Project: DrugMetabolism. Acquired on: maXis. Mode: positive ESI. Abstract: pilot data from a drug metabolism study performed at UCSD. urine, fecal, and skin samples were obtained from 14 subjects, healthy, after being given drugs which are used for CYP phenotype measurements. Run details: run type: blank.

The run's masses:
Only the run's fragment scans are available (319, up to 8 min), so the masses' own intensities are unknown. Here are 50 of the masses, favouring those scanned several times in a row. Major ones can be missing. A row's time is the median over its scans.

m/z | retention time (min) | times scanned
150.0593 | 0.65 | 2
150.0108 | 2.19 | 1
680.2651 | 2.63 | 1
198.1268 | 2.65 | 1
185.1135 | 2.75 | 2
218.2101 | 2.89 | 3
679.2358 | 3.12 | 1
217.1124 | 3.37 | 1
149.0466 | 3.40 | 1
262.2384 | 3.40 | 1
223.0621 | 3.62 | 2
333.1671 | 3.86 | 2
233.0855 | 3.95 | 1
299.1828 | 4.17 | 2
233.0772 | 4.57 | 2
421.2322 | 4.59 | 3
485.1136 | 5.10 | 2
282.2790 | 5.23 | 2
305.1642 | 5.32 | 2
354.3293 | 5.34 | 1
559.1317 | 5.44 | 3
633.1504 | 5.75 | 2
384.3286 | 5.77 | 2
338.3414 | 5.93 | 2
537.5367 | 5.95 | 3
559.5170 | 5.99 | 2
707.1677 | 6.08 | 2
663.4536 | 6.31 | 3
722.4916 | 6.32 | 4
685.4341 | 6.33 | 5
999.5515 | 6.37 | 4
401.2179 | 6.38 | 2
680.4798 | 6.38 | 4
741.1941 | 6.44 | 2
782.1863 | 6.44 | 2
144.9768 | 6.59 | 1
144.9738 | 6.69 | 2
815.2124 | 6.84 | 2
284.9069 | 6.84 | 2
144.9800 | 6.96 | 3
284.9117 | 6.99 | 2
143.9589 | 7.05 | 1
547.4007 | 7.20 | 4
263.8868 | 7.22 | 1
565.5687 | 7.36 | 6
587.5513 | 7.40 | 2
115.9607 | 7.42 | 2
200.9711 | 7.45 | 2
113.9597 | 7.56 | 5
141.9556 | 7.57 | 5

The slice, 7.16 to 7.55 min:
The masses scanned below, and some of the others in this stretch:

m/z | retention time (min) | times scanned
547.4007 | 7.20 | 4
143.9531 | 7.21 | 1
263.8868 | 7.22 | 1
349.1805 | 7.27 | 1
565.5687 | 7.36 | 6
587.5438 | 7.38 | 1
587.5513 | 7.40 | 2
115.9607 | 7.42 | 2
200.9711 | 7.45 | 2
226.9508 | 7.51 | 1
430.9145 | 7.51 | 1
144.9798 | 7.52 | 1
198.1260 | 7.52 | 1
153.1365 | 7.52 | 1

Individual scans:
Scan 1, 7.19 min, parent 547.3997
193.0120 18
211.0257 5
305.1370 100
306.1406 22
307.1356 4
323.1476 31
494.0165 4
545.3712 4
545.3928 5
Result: C33H55O6+; most likely C33H54O6 as [M+H]+. No structure assigned. Estimated probability 0.93.
Peak assignments:
193.0120 C9H5O5+
305.1370 C17H21O5+
323.1476 C17H23O6+

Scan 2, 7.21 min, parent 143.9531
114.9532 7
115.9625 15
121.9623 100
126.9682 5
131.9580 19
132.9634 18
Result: Likely inorganic or metal-containing ion. Estimated probability 0.80.

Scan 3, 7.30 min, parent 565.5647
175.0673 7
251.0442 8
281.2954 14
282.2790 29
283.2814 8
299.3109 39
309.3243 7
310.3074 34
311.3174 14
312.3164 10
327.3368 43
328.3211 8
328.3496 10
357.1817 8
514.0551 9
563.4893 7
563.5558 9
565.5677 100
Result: Ion formula probably C36H73N2O2+.

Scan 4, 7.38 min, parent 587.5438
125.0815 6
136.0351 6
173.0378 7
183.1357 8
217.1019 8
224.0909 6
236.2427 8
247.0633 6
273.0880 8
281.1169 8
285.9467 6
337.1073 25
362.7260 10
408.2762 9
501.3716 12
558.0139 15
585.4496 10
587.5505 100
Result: Composition C36H72N2NaO2+; not identified further. This ion alone may not settle the call.

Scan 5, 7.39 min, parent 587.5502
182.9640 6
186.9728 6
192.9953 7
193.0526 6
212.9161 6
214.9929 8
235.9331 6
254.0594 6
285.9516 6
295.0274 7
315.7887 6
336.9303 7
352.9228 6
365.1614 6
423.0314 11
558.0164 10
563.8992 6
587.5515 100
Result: Composition C36H72N2NaO2+; not identified further. This ion alone may not settle the call.

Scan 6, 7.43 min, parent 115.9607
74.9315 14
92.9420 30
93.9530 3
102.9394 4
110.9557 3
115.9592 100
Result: Likely inorganic or metal-containing ion. Estimated probability 0.80.

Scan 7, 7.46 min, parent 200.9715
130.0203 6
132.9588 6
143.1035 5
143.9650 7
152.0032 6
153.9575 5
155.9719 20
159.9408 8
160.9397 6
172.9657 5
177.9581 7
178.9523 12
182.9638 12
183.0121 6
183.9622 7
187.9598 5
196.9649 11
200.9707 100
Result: Likely inorganic or metal-containing ion. This scan alone may not settle the call. Estimated probability 0.78.

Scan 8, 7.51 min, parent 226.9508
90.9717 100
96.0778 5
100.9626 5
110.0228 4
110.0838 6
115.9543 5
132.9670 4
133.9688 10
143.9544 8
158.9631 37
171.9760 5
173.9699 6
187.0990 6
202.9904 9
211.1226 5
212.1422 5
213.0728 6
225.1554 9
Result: Likely salt cluster ion. Estimated probability 0.80.

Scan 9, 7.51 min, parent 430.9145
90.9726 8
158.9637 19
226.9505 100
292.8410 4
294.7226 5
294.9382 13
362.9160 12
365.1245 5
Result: Likely salt cluster ion. Estimated probability 0.80.

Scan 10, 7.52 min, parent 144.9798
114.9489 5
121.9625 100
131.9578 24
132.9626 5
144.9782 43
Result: Likely inorganic or metal-containing ion. Estimated probability 0.80.

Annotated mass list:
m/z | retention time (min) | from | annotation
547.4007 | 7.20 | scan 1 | probably C33H54O6 [M+H]+
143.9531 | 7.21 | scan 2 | probably an inorganic or metal-containing ion
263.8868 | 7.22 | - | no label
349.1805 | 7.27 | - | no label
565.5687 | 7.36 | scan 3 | tentatively C36H73N2O2+
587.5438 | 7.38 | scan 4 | probably C36H72N2NaO2+
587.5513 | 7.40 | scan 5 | probably C36H72N2NaO2+
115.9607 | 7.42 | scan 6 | probably an inorganic or metal-containing ion
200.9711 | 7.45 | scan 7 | probably an inorganic or metal-containing ion
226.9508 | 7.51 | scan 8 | probably a salt cluster ion
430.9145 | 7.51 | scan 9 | probably a salt cluster ion
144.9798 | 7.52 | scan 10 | probably an inorganic or metal-containing ion
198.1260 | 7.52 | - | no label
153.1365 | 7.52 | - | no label